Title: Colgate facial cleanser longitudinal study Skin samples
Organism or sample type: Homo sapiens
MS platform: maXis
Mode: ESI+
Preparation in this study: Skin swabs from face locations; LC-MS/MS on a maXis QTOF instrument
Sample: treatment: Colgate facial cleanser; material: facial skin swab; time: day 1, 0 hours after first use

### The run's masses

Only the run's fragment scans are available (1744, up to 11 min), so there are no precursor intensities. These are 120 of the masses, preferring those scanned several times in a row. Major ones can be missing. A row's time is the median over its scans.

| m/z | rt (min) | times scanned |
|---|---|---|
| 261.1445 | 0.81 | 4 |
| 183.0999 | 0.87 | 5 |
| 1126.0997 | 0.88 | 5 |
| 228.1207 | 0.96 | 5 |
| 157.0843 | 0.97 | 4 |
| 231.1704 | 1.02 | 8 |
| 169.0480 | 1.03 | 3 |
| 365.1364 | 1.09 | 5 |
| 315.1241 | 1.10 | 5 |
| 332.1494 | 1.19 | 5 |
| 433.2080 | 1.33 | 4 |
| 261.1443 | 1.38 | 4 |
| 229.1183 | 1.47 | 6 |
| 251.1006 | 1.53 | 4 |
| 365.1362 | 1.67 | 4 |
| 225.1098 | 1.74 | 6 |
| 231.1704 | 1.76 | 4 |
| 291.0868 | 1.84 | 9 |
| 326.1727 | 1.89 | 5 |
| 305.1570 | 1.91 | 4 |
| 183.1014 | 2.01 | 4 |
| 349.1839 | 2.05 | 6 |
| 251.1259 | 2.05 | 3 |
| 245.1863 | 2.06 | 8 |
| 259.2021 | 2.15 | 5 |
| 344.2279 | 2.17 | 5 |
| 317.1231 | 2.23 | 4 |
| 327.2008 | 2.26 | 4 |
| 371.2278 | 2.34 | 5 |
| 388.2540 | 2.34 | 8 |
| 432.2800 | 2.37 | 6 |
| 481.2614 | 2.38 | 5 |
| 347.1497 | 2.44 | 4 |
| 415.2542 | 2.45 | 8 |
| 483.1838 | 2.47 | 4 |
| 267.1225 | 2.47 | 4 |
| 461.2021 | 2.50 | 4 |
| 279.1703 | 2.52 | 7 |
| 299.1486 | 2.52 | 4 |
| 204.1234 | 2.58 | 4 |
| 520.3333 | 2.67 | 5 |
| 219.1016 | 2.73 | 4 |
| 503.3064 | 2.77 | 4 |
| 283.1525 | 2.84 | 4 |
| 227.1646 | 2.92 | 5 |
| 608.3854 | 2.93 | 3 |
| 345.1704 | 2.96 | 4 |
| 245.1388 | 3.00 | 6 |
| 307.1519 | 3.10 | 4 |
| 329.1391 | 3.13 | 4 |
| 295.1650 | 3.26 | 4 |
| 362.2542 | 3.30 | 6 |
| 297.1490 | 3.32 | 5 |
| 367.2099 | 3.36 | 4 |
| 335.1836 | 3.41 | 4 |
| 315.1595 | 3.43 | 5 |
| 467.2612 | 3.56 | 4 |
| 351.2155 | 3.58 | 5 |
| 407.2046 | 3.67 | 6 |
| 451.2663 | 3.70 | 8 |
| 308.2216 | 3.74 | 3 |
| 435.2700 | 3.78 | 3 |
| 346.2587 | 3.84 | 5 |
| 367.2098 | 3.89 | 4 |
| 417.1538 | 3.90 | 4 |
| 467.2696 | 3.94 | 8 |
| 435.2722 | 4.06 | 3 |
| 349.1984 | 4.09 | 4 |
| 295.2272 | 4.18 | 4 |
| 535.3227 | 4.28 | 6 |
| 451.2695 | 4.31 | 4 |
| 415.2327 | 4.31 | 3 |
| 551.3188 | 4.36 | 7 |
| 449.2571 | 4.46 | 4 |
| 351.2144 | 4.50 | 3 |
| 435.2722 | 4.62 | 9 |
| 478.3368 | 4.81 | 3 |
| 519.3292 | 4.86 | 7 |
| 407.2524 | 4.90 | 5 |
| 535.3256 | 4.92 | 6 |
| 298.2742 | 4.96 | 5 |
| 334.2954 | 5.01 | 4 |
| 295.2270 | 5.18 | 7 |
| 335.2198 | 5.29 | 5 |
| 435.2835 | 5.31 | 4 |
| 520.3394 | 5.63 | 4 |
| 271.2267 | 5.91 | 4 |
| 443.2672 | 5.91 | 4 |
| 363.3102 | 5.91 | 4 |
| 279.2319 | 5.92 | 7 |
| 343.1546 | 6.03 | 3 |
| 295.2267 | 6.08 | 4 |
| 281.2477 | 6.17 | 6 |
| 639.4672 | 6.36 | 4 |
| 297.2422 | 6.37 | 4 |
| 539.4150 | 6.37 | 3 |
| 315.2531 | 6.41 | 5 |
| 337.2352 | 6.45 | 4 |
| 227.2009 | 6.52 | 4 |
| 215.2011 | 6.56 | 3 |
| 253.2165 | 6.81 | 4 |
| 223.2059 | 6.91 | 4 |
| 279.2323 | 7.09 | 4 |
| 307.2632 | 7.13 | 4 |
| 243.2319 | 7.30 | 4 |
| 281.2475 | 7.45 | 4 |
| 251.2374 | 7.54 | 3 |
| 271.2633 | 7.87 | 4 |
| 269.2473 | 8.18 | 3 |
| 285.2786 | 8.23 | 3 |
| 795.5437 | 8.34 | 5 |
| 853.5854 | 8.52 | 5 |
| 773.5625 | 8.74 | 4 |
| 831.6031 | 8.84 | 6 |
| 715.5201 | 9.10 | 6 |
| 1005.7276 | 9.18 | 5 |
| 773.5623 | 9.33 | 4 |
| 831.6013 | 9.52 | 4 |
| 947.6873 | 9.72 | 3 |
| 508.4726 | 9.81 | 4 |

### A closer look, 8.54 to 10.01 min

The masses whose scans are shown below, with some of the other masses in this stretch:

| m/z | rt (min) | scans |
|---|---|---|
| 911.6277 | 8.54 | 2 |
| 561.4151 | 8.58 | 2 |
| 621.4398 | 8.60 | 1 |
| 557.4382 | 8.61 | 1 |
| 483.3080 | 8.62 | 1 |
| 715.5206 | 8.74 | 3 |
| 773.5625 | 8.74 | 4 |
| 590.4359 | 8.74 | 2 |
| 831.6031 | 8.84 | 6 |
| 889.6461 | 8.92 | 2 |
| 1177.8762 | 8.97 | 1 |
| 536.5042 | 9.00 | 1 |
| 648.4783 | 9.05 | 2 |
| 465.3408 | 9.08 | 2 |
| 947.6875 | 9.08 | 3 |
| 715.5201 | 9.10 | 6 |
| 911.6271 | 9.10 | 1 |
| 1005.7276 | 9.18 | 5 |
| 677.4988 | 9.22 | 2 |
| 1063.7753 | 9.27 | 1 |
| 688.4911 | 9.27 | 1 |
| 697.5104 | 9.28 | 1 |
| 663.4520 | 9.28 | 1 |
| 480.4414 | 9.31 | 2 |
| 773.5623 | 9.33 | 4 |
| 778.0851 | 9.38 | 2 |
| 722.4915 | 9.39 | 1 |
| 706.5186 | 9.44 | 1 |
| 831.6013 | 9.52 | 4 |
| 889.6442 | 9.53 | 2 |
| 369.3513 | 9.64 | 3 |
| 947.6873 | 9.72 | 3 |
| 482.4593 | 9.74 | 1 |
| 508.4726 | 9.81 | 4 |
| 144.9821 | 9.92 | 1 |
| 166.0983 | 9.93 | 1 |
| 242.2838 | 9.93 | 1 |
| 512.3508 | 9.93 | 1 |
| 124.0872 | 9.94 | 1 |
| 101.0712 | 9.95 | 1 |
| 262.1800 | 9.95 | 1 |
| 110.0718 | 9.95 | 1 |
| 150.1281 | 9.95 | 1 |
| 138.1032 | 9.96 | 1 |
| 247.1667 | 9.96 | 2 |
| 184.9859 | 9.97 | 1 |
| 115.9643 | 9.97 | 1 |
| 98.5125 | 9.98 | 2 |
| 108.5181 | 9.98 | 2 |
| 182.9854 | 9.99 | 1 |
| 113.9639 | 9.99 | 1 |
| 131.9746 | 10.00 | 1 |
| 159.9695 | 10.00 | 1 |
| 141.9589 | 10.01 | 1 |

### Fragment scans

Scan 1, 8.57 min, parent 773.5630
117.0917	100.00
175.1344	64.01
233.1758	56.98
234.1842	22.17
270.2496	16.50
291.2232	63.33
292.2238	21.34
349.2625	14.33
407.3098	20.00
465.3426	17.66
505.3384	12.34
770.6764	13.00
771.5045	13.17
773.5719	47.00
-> Low-mass fragments fit 117.0917 C6H13O2+. No formula scored well. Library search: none.

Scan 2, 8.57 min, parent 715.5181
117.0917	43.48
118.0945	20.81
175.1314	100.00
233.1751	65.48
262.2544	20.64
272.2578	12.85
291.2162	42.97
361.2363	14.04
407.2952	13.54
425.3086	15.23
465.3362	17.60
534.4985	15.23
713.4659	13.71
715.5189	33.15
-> Tentative composition C36H75O13+. A better scan would help confirm this.

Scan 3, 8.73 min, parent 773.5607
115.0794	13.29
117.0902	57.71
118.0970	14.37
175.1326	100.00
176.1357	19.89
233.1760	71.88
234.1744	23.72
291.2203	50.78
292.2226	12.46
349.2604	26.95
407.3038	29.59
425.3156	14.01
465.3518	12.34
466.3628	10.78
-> Ion C39H81O14+, likely [M+H]+ of C39H80O14; structure open. A better scan would help confirm this.
Structure candidates for C39H80O14 [M+H]+, most likely first: CC(O)COC(C)COC(C)COC(C)COC(C)COC(C)COC(C)COC(C)COC(C)COC(C)COC(C)COC(C)COC(C)CO: 24% | something else: 76%
Peak formulas, by exact mass: 349.2604 C18H37O6+ | 233.1760 C12H25O4+ | 175.1326 C9H19O3+ | 117.0902 C6H13O2+

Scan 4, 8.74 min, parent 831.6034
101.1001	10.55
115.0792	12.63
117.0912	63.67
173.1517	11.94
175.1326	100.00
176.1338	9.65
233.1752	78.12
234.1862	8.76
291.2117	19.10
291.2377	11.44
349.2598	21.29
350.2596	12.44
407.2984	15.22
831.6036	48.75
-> [M+H]+ of C42H86O15, probably CC(O)COC(C)COC(C)COC(C)COC(C)COC(C)COC(C)COC(C)COC(C)COC(C)COC(C)COC(C)COC(C)COC(C)CO. Class: Organooxygen compounds.
Structure candidates for C42H86O15 [M+H]+, most likely first: CC(O)COC(C)COC(C)COC(C)COC(C)COC(C)COC(C)COC(C)COC(C)COC(C)COC(C)COC(C)COC(C)COC(C)CO: 72% | something else: 28%
Peak formulas, by exact mass: 831.6036 C42H87O15+ precursor | 350.2596 C25H34O+• | 349.2598 C18H37O6+ | 291.2117 C22H27+ | 233.1752 C12H25O4+ | 175.1326 C9H19O3+ | 117.0912 C6H13O2+

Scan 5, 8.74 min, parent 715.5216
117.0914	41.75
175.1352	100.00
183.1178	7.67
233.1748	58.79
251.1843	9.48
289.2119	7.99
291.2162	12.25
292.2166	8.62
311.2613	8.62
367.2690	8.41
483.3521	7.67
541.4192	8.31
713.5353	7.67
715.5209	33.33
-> The ion is C36H75O13+. Class: Organooxygen compounds.
Peak formulas, by exact mass: 715.5209 C36H75O13+ precursor | 483.3521 C24H51O9+ | 367.2690 C18H39O7+ | 291.2162 C15H31O5+ | 233.1748 C12H25O4+ | 183.1178 C14H15+ | 117.0914 C6H13O2+

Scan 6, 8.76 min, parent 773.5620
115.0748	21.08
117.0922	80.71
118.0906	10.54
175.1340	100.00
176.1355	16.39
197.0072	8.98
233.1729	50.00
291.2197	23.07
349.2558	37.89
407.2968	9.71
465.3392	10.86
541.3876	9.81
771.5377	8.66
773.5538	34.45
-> Tentative composition C39H81O14+. A better scan would help confirm this.

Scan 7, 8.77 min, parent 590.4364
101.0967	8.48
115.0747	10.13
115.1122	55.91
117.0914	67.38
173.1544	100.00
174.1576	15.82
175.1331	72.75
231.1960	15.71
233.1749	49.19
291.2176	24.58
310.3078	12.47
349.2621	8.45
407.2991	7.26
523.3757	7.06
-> Low-mass fragments fit 173.1544 C10H21O2+, 117.0914 C6H13O2+, 115.1122 C7H15O+, 101.0967 C6H13O+. No formula scored well. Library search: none.

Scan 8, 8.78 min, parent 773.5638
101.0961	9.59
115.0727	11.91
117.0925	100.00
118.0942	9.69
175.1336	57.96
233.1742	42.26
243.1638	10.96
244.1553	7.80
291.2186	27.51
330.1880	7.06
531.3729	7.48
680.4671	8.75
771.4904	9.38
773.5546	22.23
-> Ion C39H81O14+, likely [M+H]+ of C39H80O14; structure open.

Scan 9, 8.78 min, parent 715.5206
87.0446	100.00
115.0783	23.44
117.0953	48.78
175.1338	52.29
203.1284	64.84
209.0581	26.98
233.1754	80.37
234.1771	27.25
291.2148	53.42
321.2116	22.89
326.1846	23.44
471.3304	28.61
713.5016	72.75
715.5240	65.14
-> The ion is C36H75O13+. A better scan would help confirm this.

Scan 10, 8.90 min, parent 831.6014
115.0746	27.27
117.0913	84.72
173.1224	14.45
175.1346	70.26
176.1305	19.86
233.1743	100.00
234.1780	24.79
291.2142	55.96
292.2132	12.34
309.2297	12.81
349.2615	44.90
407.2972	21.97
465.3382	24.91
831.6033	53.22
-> Tentative composition C42H87O15+. A better scan would help confirm this.

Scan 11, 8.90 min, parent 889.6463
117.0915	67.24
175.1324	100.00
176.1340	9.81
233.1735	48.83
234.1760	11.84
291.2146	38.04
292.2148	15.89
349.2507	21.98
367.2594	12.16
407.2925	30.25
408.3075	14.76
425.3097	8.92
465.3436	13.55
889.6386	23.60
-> [M+H]+ of C45H92O16, probably CC(O)COC(C)COC(C)COC(C)COC(C)COC(C)COC(C)COC(C)COC(C)COC(C)COC(C)COC(C)COC(C)COC(C)COC(C)CO. Class: Organooxygen compounds.
Structure candidates for C45H92O16 [M+H]+, most likely first: CC(O)COC(C)COC(C)COC(C)COC(C)COC(C)COC(C)COC(C)COC(C)COC(C)COC(C)COC(C)COC(C)COC(C)COC(C)CO: 71% | something else: 29%
Peak formulas, by exact mass: 889.6386 C45H93O16+ precursor | 465.3436 C24H49O8+ | 425.3097 C21H45O8+ | 175.1324 C9H19O3+ | 117.0915 C6H13O2+

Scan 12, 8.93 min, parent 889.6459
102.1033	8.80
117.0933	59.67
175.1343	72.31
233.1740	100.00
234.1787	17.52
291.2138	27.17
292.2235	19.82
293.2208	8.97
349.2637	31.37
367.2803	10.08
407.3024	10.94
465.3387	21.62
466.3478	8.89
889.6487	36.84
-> Tentative composition C45H93O16+. A better scan would help confirm this.

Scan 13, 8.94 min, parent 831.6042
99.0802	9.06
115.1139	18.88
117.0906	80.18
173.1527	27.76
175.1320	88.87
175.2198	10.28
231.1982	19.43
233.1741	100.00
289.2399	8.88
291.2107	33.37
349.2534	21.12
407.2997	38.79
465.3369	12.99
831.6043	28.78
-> [M+H]+ of C42H86O15; best candidate, uncertain: CC(O)COC(C)COC(C)COC(C)COC(C)COC(C)COC(C)COC(C)COC(C)COC(C)COC(C)COC(C)COC(C)COC(C)CO. A better scan would help confirm this.
Structure candidates for C42H86O15 [M+H]+, most likely first: CC(O)COC(C)COC(C)COC(C)COC(C)COC(C)COC(C)COC(C)COC(C)COC(C)COC(C)COC(C)COC(C)COC(C)CO: 66% | something else: 34%
Peak formulas, by exact mass: 831.6043 C42H87O15+ precursor | 407.2997 C21H43O7+ | 349.2534 C25H33O+ | 291.2107 C22H27+ | 233.1741 C12H25O4+ | 117.0906 C6H13O2+ | 99.0802 C6H11O+

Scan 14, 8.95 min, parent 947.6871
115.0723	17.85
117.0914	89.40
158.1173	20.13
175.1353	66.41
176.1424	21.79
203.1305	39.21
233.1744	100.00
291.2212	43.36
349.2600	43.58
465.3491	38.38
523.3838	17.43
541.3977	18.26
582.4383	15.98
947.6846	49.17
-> The ion is C48H99O17+. A better scan would help confirm this.

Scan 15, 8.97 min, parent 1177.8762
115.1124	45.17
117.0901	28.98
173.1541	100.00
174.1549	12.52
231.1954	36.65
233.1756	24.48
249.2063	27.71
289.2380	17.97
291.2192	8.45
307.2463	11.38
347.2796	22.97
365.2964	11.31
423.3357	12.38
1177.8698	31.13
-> Low-mass fragments fit 173.1541 C10H21O2+, 115.1124 C7H15O+. No formula scored well. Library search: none.

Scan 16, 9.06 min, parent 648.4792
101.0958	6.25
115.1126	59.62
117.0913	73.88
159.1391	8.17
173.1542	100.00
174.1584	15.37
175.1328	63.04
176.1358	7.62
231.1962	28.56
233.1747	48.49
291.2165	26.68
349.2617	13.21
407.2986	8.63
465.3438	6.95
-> Low-mass fragments fit 173.1542 C10H21O2+, 117.0913 C6H13O2+, 115.1126 C7H15O+. No formula scored well. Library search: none.

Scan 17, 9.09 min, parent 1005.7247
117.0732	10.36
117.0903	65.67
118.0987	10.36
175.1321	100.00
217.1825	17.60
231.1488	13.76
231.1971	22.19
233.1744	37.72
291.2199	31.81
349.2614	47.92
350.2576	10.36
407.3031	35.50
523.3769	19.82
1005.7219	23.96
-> Tentative composition C51H105O18+. A better scan would help confirm this.
Structure candidates for C51H104O18 [M+H]+, most likely first: CC(O)COC(C)COC(C)COC(C)COC(C)COC(C)COC(C)COC(C)COC(C)COC(C)COC(C)COC(C)COC(C)COC(C)COC(C)COC(C)COC(C)CO: 24% | something else: 76%
Peak formulas, by exact mass: 233.1744 C12H25O4+ | 175.1321 C9H19O3+ | 117.0903 C6H13O2+

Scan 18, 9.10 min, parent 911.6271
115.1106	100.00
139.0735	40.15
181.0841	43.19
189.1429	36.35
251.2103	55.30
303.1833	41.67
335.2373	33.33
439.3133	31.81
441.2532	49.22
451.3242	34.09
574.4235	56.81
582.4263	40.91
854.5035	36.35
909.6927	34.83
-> Tentative composition C45H92NaO16+. A better scan would help confirm this.

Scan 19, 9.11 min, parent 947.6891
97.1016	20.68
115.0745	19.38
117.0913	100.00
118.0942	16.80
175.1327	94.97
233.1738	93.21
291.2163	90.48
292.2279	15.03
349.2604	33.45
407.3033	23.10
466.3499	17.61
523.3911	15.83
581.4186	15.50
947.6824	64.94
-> Low-mass fragments fit 117.0913 C6H13O2+, 97.1016 C7H13+. No formula scored well. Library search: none.

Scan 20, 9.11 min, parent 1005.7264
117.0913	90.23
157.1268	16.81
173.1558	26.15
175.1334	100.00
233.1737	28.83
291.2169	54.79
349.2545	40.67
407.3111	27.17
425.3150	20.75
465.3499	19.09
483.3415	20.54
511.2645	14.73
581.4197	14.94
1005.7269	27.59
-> Tentative composition C51H105O18+. A better scan would help confirm this.

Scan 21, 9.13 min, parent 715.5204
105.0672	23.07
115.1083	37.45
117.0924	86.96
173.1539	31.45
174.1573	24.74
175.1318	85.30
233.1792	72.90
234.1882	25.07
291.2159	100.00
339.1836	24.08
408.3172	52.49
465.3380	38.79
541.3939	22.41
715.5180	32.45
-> Low-mass fragments fit 173.1539 C10H21O2+. No formula scored well. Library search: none.

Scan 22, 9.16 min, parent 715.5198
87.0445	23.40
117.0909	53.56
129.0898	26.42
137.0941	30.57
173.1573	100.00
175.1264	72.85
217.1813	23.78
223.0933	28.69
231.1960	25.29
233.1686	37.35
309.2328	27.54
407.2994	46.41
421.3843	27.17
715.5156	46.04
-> Low-mass fragments fit 117.0909 C6H13O2+, 87.0445 C4H7O2+. No formula scored well. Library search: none.

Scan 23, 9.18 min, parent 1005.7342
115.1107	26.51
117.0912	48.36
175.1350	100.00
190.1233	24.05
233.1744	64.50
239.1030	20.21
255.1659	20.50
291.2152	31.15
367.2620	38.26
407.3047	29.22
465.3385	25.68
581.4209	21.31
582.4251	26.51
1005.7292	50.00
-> Tentative composition C51H105O18+. A better scan would help confirm this.

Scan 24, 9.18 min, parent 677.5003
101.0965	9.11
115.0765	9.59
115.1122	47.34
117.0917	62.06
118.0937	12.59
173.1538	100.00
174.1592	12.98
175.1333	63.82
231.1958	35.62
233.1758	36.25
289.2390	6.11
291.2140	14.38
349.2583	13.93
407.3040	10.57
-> Low-mass fragments fit 173.1538 C10H21O2+, 117.0917 C6H13O2+, 115.1122 C7H15O+, 101.0965 C6H13O+. No formula scored well. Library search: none.

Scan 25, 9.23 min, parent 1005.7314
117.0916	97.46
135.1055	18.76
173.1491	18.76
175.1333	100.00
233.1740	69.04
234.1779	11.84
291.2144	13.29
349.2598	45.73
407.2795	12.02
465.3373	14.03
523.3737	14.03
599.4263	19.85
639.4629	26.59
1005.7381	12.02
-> Ion C51H105O18+, likely [M+H]+ of C51H104O18; structure open.
Structure candidates for C51H104O18 [M+H]+, most likely first: CC(O)COC(C)COC(C)COC(C)COC(C)COC(C)COC(C)COC(C)COC(C)COC(C)COC(C)COC(C)COC(C)COC(C)COC(C)COC(C)COC(C)CO: 38% | something else: 62%
Peak formulas, by exact mass: 1005.7381 C51H105O18+ precursor | 465.3373 C31H45O3+ | 407.2795 C24H39O5+ | 349.2598 C18H37O6+ | 233.1740 C12H25O4+ | 175.1333 C9H19O3+ | 117.0916 C6H13O2+

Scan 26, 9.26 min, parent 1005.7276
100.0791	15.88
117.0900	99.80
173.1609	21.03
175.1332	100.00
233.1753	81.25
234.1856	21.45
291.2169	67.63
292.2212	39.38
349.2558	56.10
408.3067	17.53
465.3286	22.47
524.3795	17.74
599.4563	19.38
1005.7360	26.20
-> Tentative composition C51H105O18+. A better scan would help confirm this.

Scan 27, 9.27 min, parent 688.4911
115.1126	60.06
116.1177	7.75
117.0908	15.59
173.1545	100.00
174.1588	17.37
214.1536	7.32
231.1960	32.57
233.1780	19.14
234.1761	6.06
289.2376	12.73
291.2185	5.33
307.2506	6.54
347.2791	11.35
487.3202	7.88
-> Tentative composition C37H71NO8P+. Class: Glycerophospholipids.
Peak formulas, by exact mass: 487.3202 C26H48O6P+ | 347.2791 C19H39O5+ | 289.2376 C16H33O4+ | 233.1780 C15H23NO+• | 231.1960 C13H27O3+ | 173.1545 C10H21O2+ | 117.0908 C6H13O2+ | 115.1126 C7H15O+

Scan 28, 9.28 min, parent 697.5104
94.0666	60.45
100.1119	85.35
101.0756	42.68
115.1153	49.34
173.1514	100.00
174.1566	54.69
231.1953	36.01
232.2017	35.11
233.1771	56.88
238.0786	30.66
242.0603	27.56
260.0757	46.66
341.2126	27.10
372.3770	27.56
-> Low-mass fragments fit 100.1119 C6H14N+. No formula scored well. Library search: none.

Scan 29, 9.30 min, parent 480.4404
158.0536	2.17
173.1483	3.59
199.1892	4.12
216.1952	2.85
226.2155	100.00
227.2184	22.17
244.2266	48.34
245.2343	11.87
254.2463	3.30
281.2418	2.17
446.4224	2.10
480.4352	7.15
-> Tentative composition C30H58NO3+. A better scan would help confirm this.

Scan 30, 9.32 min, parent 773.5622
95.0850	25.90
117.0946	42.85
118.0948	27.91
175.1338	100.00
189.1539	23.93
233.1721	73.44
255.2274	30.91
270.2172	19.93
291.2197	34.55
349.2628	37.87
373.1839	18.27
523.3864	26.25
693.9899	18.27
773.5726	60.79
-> Tentative composition C39H81O14+. Much of the strong signal is not assigned to this ion.

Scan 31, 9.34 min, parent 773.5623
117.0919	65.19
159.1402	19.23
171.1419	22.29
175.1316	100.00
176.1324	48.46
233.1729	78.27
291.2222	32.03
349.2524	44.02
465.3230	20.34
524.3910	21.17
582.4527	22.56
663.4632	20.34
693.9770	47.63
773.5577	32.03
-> Tentative composition C39H81O14+.

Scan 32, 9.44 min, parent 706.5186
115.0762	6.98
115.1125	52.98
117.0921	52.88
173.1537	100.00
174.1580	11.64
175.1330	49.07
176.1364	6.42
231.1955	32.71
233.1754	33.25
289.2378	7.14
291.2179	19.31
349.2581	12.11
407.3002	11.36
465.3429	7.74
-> Low-mass fragments fit 173.1537 C10H21O2+, 115.1125 C7H15O+, 115.0762 C6H11O2+. No formula scored well. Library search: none.

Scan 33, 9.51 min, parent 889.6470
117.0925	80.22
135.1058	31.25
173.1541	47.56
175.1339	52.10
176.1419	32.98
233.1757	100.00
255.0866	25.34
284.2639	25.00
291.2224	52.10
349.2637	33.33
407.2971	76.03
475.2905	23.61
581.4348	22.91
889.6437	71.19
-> Tentative composition C45H93O16+.

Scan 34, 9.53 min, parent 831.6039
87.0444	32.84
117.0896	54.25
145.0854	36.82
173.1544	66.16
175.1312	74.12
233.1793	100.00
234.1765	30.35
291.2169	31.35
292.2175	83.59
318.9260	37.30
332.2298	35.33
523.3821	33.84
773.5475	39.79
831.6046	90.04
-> Low-mass fragments fit 173.1544 C10H21O2+, 87.0444 C4H7O2+. No formula scored well. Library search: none.

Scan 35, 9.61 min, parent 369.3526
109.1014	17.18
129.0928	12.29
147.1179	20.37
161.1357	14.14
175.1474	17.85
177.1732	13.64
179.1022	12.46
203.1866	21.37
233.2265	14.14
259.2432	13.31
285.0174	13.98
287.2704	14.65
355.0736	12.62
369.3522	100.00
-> The ion is C27H45+. A better scan would help confirm this.

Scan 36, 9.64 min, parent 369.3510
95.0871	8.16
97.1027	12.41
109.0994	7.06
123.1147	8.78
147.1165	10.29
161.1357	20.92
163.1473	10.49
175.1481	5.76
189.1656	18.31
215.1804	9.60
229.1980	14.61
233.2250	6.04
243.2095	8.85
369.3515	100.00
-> Tentative composition C27H45+.

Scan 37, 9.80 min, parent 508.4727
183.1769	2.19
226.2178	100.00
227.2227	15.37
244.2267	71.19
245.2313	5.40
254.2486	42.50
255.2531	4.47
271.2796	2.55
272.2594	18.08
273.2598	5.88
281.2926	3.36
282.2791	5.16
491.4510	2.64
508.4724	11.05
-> [M+H]+ of Cer 32:2;O2, C32H61NO3.
Peak formulas, by exact mass: 508.4724 C32H62NO3+ precursor | 282.2791 C18H36NO+ | 272.2594 C16H34NO2+ | 254.2486 C16H32NO+ | 244.2267 C14H30NO2+ | 226.2178 C14H28NO+

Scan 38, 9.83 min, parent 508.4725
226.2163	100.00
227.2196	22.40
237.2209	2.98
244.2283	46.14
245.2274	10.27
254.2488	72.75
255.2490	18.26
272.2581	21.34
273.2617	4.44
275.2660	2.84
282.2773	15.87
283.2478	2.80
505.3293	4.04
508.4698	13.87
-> Likely the lipid Cer 32:2;O2 (C32H61NO3, [M+H]+).
Peak formulas, by exact mass: 508.4698 C32H62NO3+ precursor | 272.2581 C16H34NO2+ | 254.2488 C16H32NO+ | 245.2274 C18H29+ | 244.2283 C14H30NO2+ | 226.2163 C14H28NO+

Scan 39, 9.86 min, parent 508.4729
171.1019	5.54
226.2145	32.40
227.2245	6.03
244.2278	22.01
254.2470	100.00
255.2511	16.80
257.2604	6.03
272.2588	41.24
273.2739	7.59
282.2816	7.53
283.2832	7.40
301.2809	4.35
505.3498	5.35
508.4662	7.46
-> Tentative composition C32H62NO3+. A better scan would help confirm this.
Peak formulas, by exact mass: 272.2588 C16H34NO2+ | 254.2470 C16H32NO+ | 244.2278 C14H30NO2+ | 171.1019 C9H15O3+

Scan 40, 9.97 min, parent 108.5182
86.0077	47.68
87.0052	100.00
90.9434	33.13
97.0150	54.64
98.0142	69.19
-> Likely inorganic or metal-containing ion. A better scan would help confirm this.

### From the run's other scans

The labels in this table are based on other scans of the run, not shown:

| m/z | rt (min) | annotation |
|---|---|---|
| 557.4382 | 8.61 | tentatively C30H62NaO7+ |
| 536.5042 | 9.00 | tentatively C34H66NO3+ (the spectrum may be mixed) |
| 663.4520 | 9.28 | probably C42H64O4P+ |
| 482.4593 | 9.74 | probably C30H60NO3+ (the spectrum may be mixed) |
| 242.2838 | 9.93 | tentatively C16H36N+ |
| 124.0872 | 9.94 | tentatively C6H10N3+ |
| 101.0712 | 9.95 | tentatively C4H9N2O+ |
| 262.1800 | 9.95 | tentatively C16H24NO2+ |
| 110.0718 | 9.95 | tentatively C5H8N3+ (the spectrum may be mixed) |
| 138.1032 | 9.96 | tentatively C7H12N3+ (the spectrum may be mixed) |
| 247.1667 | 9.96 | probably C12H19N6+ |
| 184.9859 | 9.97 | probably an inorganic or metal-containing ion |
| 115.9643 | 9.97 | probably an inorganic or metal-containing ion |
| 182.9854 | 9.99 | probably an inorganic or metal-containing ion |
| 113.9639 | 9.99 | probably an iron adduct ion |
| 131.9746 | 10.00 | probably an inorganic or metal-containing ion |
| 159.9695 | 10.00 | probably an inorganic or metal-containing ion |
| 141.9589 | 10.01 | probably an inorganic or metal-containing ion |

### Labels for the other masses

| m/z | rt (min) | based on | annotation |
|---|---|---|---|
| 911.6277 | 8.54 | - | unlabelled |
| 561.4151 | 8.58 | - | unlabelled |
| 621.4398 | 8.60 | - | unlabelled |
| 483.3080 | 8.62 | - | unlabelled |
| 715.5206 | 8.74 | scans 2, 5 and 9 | tentatively C36H75O13+ |
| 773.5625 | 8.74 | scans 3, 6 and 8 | probably C39H80O14 [M+H]+ |
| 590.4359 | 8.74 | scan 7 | unlabelled |
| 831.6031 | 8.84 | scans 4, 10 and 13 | likely CC(O)COC(C)COC(C)COC(C)COC(C)COC(C)COC(C)COC(C)COC(C)COC(C)COC(C)COC(C)COC(C)COC(C)CO, C42H86O15 [M+H]+, usually a lab contaminant |
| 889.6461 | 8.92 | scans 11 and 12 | likely CC(O)COC(C)COC(C)COC(C)COC(C)COC(C)COC(C)COC(C)COC(C)COC(C)COC(C)COC(C)COC(C)COC(C)COC(C)CO, C45H92O16 [M+H]+, usually a lab contaminant |
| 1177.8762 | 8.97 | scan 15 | unlabelled |
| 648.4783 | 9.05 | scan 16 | unlabelled |
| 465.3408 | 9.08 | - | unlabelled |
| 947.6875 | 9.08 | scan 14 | probably C48H99O17+ |
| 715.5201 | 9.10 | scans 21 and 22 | unlabelled |
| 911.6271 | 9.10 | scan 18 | tentatively C45H92NaO16+ |
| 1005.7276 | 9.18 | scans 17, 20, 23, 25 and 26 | probably C51H104O18 [M+H]+ |
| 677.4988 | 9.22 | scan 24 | unlabelled |
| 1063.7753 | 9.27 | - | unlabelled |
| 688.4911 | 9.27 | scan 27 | tentatively C37H71NO8P+ |
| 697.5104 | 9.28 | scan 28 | unlabelled |
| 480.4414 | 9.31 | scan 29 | tentatively C30H58NO3+ |
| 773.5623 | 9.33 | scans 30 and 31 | tentatively C39H81O14+ (the spectrum may be mixed) |
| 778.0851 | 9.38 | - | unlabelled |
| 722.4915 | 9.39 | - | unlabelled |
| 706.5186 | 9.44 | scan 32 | unlabelled |
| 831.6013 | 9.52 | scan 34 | unlabelled |
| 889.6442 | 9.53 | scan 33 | tentatively C45H93O16+ |
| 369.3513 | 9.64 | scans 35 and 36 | probably C27H45+ |
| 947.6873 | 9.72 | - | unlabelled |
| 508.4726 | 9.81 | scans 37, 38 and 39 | Cer 32:2;O2, C32H61NO3 [M+H]+ |
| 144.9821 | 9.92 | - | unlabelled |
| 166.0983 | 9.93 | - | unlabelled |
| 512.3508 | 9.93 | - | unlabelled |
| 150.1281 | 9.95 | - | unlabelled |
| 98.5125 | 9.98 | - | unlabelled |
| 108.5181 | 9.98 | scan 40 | probably an inorganic or metal-containing ion |